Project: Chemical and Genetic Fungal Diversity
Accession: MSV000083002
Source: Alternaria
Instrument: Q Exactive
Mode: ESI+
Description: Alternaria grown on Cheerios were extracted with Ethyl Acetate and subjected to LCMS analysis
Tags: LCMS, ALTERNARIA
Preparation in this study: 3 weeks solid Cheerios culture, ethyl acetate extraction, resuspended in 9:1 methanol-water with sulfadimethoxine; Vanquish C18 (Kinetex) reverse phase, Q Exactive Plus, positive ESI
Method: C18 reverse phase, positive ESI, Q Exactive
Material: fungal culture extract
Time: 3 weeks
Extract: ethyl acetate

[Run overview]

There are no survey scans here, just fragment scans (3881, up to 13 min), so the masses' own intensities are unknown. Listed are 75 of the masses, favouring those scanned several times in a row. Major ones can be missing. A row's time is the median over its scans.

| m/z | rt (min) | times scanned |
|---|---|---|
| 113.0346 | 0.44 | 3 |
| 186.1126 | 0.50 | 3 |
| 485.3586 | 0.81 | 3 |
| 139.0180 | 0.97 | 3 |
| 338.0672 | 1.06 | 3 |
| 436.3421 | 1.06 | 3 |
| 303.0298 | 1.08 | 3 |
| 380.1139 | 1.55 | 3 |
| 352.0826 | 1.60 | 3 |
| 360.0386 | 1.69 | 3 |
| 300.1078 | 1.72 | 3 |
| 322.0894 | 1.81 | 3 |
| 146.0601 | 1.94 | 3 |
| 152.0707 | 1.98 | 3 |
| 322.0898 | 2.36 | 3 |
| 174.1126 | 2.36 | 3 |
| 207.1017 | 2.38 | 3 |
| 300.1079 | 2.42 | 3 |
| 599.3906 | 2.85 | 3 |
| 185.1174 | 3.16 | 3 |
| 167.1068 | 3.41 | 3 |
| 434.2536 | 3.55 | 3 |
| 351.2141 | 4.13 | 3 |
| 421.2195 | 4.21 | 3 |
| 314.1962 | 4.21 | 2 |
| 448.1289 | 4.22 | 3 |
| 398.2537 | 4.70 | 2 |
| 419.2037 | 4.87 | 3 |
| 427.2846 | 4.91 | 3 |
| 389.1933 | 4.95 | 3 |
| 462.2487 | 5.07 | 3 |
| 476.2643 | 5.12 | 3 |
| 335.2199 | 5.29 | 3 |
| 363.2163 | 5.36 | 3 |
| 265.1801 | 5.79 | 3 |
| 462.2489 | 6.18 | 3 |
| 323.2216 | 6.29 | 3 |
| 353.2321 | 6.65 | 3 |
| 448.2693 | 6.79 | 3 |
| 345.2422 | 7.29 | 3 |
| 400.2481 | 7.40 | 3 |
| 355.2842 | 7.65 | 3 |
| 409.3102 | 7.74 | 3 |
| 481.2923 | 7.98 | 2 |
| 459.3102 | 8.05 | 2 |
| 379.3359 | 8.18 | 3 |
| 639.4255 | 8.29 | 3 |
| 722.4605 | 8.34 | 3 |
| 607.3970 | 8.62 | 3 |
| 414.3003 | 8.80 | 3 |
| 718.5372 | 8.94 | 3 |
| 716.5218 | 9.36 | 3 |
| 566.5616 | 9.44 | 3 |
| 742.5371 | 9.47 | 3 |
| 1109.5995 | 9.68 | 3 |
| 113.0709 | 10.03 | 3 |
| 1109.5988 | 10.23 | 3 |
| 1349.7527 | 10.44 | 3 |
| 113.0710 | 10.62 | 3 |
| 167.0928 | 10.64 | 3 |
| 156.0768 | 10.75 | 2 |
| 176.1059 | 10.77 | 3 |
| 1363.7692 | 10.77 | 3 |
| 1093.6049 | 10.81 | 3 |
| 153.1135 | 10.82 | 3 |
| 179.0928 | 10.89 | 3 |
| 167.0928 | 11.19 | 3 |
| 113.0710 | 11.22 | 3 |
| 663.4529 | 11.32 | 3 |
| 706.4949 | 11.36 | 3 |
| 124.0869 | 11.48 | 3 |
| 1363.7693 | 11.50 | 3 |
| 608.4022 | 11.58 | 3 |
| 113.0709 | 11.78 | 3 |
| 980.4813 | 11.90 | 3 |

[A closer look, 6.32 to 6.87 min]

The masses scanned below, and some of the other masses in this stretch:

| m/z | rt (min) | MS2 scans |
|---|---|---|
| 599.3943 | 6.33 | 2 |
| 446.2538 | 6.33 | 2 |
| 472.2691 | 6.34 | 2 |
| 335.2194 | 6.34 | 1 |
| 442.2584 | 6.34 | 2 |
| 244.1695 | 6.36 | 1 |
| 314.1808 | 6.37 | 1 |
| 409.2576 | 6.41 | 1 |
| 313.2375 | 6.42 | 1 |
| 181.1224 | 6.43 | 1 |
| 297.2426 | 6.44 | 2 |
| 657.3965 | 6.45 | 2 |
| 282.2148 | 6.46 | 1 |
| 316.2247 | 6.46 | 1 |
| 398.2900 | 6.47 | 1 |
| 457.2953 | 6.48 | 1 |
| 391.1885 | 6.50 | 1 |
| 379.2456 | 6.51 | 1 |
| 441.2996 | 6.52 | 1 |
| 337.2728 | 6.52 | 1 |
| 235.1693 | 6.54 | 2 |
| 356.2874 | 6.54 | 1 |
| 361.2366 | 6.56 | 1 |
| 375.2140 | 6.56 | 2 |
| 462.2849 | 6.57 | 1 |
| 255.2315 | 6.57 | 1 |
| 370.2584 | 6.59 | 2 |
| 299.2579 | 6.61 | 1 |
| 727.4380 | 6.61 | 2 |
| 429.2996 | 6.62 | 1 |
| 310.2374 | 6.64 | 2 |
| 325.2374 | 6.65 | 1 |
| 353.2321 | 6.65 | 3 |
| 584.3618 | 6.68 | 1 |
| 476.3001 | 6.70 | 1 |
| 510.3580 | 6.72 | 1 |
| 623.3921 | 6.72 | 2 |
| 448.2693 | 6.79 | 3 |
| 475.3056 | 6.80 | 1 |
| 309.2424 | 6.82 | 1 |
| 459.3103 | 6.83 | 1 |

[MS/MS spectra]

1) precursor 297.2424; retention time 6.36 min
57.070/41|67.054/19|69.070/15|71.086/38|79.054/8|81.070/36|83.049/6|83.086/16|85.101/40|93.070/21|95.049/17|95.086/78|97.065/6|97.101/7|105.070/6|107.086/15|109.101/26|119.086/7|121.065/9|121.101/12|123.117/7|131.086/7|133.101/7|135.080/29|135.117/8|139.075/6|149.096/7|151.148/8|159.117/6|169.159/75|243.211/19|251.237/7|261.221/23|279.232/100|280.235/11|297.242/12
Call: Ion formula C18H33O3+; adduct and structure open.
Fragment ions: 57.070: C4H9+; 67.054: C5H7+; 69.070: C5H9+; 71.086: C5H11+; 79.054: C6H7+; 81.070: C6H9+; 83.049: C5H7O+; 83.086: C6H11+; 85.101: C6H13+; 93.070: C7H9+; 95.049: C6H7O+; 95.086: C7H11+; 97.065: C6H9O+; 97.101: C7H13+; 105.070: C8H9+; 107.086: C8H11+; 109.101: C8H13+; 119.086: C9H11+; 121.065: C8H9O+; 123.117: C9H15+; 131.086: C10H11+; 135.080: C9H11O+; 135.117: C10H15+; 139.075: C8H11O2+; 149.096: C10H13O+; 151.148: C11H19+; 159.117: C12H15+; 169.159: C11H21O+; 243.211: C18H27+; 251.237: C17H31O+; 261.221: C18H29O+; 279.232: C18H31O2+; 297.242: C18H33O3+ precursor

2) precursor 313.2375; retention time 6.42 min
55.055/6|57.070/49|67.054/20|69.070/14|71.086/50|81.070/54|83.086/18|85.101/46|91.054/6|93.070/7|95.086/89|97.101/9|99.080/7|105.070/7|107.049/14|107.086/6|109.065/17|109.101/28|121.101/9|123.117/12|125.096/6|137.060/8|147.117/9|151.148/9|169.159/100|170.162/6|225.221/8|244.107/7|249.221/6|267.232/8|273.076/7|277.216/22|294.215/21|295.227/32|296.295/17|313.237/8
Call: Ion formula C18H33O4+; adduct and structure open.
Fragment ions: 55.055: C4H7+; 57.070: C4H9+; 67.054: C5H7+; 69.070: C5H9+; 71.086: C5H11+; 81.070: C6H9+; 83.086: C6H11+; 85.101: C6H13+; 91.054: C7H7+; 93.070: C7H9+; 95.086: C7H11+; 97.101: C7H13+; 99.080: C6H11O+; 105.070: C8H9+; 107.049: C7H7O+; 107.086: C8H11+; 109.065: C7H9O+; 109.101: C8H13+; 123.117: C9H15+; 125.096: C8H13O+; 137.060: C8H9O2+; 147.117: C11H15+; 151.148: C11H19+; 169.159: C11H21O+; 225.221: C15H29O+; 249.221: C17H29O+; 267.232: C17H31O2+; 277.216: C18H29O2+; 295.227: C18H31O3+; 313.237: C18H33O4+ precursor

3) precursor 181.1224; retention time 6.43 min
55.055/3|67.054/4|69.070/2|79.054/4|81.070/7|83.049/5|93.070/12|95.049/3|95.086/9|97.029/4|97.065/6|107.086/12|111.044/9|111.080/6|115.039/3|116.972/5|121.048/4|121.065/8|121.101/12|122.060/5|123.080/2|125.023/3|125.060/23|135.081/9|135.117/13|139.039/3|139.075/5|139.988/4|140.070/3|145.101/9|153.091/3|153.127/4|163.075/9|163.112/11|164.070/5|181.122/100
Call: Ion formula C11H17O2+; adduct and structure open. This scan alone may not settle the call.
Chance of each structure for C11H16O2 [M+H]+: Dihydroactinidiolide, CC1(C)CCCC2(C)OC(=O)C=C12 0.25; something else 0.75
Fragment ions: 55.055: C4H7+; 67.054: C5H7+; 69.070: C5H9+; 79.054: C6H7+; 81.070: C6H9+; 83.049: C5H7O+; 93.070: C7H9+; 95.049: C6H7O+; 95.086: C7H11+; 97.029: C5H5O2+; 97.065: C6H9O+; 107.086: C8H11+; 111.044: C6H7O2+; 111.080: C7H11O+; 121.065: C8H9O+; 123.080: C8H11O+; 125.060: C7H9O2+; 135.081: C9H11O+; 135.117: C10H15+; 139.075: C8H11O2+; 145.101: C11H13+; 153.091: C9H13O2+; 153.127: C10H17O+; 163.112: C11H15O+; 181.122: C11H17O2+ precursor

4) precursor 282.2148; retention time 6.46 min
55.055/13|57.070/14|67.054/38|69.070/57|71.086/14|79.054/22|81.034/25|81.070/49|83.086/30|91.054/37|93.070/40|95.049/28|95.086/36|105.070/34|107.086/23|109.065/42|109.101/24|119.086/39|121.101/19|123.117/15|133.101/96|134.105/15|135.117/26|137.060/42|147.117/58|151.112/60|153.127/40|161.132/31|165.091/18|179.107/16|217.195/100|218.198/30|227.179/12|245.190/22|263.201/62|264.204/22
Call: Tentative composition C17H29O3+. What was isolated is the M+1 isotope of that ion.

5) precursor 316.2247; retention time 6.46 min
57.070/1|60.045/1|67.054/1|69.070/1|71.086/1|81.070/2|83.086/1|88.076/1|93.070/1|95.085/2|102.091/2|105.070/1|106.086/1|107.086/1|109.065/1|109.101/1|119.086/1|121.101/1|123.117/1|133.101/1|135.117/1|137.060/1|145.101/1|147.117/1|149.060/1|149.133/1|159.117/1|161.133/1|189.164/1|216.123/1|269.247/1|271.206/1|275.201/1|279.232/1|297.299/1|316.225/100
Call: Small ions: 161.133 C12H17+, 149.133 C11H17+, 147.117 C11H15+, 137.060 C8H9O2+, 135.117 C10H15+, 123.117 C9H15+, 119.086 C9H11+, 109.101 C8H13+, 109.065 C7H9O+, 107.086 C8H11+, 106.086 C4H12NO2+, 105.070 C8H9+, 102.091 C5H12NO+, 95.085 C7H11+, 93.070 C7H9+, 88.076 C4H10NO+, 83.086 C6H11+, 81.070 C6H9+, 71.086 C5H11+, 69.070 C5H9+, 67.054 C5H7+, 60.045 C2H6NO+, 57.070 C4H9+.

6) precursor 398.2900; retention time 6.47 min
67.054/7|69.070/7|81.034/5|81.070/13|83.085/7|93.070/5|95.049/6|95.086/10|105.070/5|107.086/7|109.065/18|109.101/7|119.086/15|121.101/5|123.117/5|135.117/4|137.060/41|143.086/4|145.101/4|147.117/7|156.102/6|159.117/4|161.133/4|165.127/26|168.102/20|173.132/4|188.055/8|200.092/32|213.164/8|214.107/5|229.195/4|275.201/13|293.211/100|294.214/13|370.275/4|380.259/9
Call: Tentative composition C22H40NO5+.
Fragment ions: 67.054: C5H7+; 69.070: C5H9+; 81.034: C5H5O+; 81.070: C6H9+; 83.085: C6H11+; 93.070: C7H9+; 95.049: C6H7O+; 95.086: C7H11+; 105.070: C8H9+; 107.086: C8H11+; 109.065: C7H9O+; 109.101: C8H13+; 119.086: C9H11+; 123.117: C9H15+; 135.117: C10H15+; 137.060: C8H9O2+; 143.086: C11H11+; 147.117: C11H15+; 156.102: C8H14NO2+; 161.133: C12H17+; 165.127: C11H17O+; 168.102: C9H14NO2+; 188.055: C7H10NO5+; 200.092: C9H14NO4+; 213.164: C16H21+; 214.107: C10H16NO4+; 293.211: C18H29O3+

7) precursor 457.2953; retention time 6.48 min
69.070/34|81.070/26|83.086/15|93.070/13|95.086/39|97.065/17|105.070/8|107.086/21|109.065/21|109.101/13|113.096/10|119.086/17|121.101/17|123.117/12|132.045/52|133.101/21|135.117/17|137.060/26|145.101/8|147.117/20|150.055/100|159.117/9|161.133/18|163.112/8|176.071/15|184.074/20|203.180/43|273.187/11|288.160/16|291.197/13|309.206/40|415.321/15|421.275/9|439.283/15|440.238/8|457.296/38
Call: Likely formula C28H40O5 ([M+H]+, ion C28H41O5+). This scan alone may not settle the call.
Fragment ions: 69.070: C5H9+; 81.070: C6H9+; 83.086: C6H11+; 93.070: C7H9+; 95.086: C7H11+; 97.065: C6H9O+; 105.070: C8H9+; 107.086: C8H11+; 109.065: C7H9O+; 109.101: C8H13+; 113.096: C7H13O+; 119.086: C9H11+; 123.117: C9H15+; 135.117: C10H15+; 137.060: C8H9O2+; 145.101: C11H13+; 147.117: C11H15+; 159.117: C12H15+; 161.133: C12H17+; 163.112: C11H15O+; 203.180: C15H23+; 291.197: C18H27O3+; 309.206: C18H29O4+; 421.275: C28H37O3+; 439.283: C28H39O4+; 457.296: C28H41O5+ precursor

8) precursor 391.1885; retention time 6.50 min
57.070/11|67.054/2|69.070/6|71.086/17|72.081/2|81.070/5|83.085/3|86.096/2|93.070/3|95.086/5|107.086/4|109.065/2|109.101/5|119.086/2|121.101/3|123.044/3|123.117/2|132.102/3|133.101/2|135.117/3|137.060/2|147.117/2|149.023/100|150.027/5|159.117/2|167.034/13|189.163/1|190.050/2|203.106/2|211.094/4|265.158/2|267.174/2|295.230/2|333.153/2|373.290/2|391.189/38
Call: Tentative composition C23H28NaO4+. This ion alone may not settle the call.
Fragment ions: 57.070: C4H9+; 69.070: C5H9+; 71.086: C5H11+; 81.070: C6H9+; 95.086: C7H11+; 109.101: C8H13+; 149.023: C8H5O3+; 167.034: C8H7O4+; 211.094: C9H16NaO4+; 391.189: C23H28NaO4+ precursor

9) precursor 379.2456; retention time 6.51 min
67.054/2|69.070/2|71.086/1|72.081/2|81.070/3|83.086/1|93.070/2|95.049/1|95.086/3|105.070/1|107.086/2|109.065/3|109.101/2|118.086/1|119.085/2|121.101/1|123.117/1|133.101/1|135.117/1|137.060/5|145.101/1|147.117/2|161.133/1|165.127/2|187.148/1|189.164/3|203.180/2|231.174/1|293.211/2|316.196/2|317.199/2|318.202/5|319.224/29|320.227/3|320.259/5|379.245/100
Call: Tentative composition C20H36NaO5+.
Chance of each structure for C20H36O5 [M+Na]+: PGF1alpha (LMFA03010137), CCCCCC(O)C=CC1C(O)CC(O)C1CCCCCCC(=O)O 0.10; something else 0.90
Fragment ions: 67.054: C5H7+; 69.070: C5H9+; 71.086: C5H11+; 81.070: C6H9+; 83.086: C6H11+; 93.070: C7H9+; 95.086: C7H11+; 107.086: C8H11+; 109.065: C7H9O+; 109.101: C8H13+; 119.085: C9H11+; 123.117: C9H15+; 137.060: C8H9O2+; 147.117: C11H15+; 165.127: C11H17O+; 189.164: C14H21+; 203.180: C15H23+; 293.211: C18H29O3+; 319.224: C18H32NaO3+; 379.245: C20H36NaO5+ precursor

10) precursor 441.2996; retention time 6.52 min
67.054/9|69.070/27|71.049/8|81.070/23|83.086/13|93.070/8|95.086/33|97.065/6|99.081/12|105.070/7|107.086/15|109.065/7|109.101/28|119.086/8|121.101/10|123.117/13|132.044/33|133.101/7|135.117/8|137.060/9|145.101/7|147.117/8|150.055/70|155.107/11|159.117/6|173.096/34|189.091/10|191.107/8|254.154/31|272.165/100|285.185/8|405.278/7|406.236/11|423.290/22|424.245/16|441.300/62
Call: Ion formula C28H41O4+; adduct and structure open. This scan alone may not settle the call.

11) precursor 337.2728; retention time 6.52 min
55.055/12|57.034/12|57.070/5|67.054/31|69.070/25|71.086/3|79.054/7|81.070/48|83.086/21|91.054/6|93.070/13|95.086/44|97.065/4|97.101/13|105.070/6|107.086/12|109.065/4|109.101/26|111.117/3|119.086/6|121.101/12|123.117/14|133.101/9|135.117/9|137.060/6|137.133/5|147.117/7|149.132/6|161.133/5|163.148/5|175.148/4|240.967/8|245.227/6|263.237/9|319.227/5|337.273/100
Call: Probably MG 18:2, C21H38O4, as [M+H-H2O]+.
Fragment ions: 55.055: C4H7+; 57.034: C3H5O+; 57.070: C4H9+; 67.054: C5H7+; 69.070: C5H9+; 71.086: C5H11+; 79.054: C6H7+; 81.070: C6H9+; 83.086: C6H11+; 91.054: C7H7+; 93.070: C7H9+; 95.086: C7H11+; 97.065: C6H9O+; 97.101: C7H13+; 105.070: C8H9+; 107.086: C8H11+; 109.065: C7H9O+; 109.101: C8H13+; 111.117: C8H15+; 119.086: C9H11+; 123.117: C9H15+; 135.117: C10H15+; 137.060: C8H9O2+; 137.133: C10H17+; 147.117: C11H15+; 149.132: C11H17+; 161.133: C12H17+; 163.148: C12H19+; 175.148: C13H19+; 245.227: C18H29+; 263.237: C18H31O+; 337.273: C21H37O3+ precursor

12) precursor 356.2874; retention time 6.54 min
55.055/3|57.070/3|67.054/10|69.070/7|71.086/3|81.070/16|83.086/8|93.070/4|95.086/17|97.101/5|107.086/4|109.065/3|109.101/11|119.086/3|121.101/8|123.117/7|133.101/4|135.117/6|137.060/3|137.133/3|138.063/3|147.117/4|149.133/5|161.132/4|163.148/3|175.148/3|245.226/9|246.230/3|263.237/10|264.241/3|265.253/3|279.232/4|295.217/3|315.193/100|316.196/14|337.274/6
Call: Small ions: 149.133 C11H17+, 135.117 C10H15+, 123.117 C9H15+, 109.101 C8H13+, 97.101 C7H13+, 95.086 C7H11+, 83.086 C6H11+, 81.070 C6H9+, 69.070 C5H9+, 67.054 C5H7+.

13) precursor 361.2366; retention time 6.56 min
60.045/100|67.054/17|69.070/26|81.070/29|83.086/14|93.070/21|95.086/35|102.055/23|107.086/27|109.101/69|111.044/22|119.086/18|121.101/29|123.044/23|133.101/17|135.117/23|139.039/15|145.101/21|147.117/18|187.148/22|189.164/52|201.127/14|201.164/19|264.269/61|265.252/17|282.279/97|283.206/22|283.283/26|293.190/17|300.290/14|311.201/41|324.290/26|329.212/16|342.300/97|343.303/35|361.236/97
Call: Likely formula C22H32O4 ([M+H]+, ion C22H33O4+).
Chance of each structure for C22H32O4 [M+H]+: Guignardone Y, COC1CC(O)C2=C(CC3C(C(C)=CCC=C(C)C)CCC3(C)O2)C1=O 0.18; something else 0.82
Fragment ions: 67.054: C5H7+; 69.070: C5H9+; 81.070: C6H9+; 83.086: C6H11+; 93.070: C7H9+; 95.086: C7H11+; 107.086: C8H11+; 109.101: C8H13+; 111.044: C6H7O2+; 119.086: C9H11+; 123.044: C7H7O2+; 135.117: C10H15+; 139.039: C7H7O3+; 145.101: C11H13+; 147.117: C11H15+; 187.148: C14H19+; 189.164: C14H21+; 201.127: C14H17O+; 201.164: C15H21+; 283.206: C20H27O+; 293.190: C21H25O+; 311.201: C21H27O2+; 329.212: C21H29O3+; 361.236: C22H33O4+ precursor

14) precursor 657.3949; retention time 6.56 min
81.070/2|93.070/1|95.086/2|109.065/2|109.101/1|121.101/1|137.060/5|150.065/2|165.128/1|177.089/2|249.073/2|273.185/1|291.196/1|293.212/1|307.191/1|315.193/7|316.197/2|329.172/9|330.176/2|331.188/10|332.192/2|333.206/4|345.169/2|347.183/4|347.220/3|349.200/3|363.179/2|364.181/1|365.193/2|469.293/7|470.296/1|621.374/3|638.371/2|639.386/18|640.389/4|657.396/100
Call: Ranked ion formulas (unconfirmed): C36H58NaO9+, score 0.43. Losses from the precursor: H2O to 639.386, 2 H2O to 621.374. Small ions: 165.128 C11H17O+, 137.060 C8H9O2+, 109.101 C8H13+, 109.065 C7H9O+, 95.086 C7H11+, 93.070 C7H9+, 81.070 C6H9+.

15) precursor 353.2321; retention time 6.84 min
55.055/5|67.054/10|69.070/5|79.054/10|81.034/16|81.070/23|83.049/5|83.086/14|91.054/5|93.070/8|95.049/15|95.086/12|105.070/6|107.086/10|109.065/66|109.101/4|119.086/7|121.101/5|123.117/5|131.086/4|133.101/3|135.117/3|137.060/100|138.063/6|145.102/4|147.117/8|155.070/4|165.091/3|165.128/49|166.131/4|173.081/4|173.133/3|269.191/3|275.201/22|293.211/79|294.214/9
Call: Likely formula C20H32O5 ([M+H]+, ion C20H33O5+).
Fragment ions: 55.055: C4H7+; 67.054: C5H7+; 69.070: C5H9+; 79.054: C6H7+; 81.034: C5H5O+; 81.070: C6H9+; 83.049: C5H7O+; 83.086: C6H11+; 91.054: C7H7+; 93.070: C7H9+; 95.049: C6H7O+; 95.086: C7H11+; 105.070: C8H9+; 107.086: C8H11+; 109.065: C7H9O+; 109.101: C8H13+; 119.086: C9H11+; 123.117: C9H15+; 137.060: C8H9O2+; 145.102: C11H13+; 147.117: C11H15+; 155.070: C8H11O3+; 165.128: C11H17O+; 275.201: C18H27O2+; 293.211: C18H29O3+

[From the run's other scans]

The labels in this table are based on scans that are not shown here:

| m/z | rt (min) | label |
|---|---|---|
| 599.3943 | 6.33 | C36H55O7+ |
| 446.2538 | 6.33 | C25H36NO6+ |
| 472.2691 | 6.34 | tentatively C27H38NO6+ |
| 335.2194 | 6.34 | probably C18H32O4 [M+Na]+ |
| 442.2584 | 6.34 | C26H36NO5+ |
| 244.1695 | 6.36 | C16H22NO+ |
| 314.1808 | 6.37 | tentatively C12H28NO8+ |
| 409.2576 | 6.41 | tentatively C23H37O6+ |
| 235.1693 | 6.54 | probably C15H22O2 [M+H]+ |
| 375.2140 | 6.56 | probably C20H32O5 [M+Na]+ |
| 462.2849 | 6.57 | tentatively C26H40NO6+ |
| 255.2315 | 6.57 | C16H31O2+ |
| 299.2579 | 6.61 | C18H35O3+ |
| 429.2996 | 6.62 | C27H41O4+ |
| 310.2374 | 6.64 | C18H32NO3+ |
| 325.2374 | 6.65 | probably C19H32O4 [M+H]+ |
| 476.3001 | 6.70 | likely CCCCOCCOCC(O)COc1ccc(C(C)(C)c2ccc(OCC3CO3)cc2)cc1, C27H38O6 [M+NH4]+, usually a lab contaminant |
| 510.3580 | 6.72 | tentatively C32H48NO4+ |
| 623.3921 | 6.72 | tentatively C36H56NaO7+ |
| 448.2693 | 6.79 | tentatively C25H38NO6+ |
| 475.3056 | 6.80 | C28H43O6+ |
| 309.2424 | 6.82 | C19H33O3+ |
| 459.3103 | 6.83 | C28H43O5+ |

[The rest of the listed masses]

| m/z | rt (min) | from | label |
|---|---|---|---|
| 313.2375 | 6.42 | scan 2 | C18H33O4+ |
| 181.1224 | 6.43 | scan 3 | probably C11H17O2+ |
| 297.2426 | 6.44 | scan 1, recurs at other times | C18H33O3+ (perhaps background, or a peak's tail) |
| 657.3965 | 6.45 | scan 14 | unlabelled |
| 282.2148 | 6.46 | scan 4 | perhaps an isotope peak of C17H29O3+ |
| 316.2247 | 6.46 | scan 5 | unlabelled |
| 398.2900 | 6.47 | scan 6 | tentatively C22H40NO5+ |
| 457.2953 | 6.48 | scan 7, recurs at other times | probably C28H40O5 [M+H]+ (perhaps background, or a peak's tail) |
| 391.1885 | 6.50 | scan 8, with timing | tentatively C23H28NaO4+, though it may just be [M+K]+ of the molecule that gives 375.2140 (C20H32O5) |
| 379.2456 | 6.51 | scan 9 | tentatively C20H36NaO5+ |
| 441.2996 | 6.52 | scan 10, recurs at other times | probably C28H41O4+ (perhaps background, or a peak's tail) |
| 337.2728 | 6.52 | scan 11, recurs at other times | likely MG 18:2, C21H38O4 [M+H-H2O]+ (perhaps background, or a peak's tail) |
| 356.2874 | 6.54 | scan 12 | unlabelled |
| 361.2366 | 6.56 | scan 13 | probably C22H32O4 [M+H]+ |
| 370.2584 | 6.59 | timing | probably [M+NH4]+ of the molecule that gives 353.2321 (C20H32O5) |
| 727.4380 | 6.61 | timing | probably [2M+Na]+ of the molecule that gives 353.2321 (C20H32O5) |
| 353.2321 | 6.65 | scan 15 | probably C20H32O5 [M+H]+ |
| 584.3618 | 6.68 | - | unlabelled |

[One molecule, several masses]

- At 6.65 min, 3 masses probably come from one molecule, C20H32O5: 353.2321 [M+H]+, 370.2584 [M+NH4]+ and 727.4380 [2M+Na]+.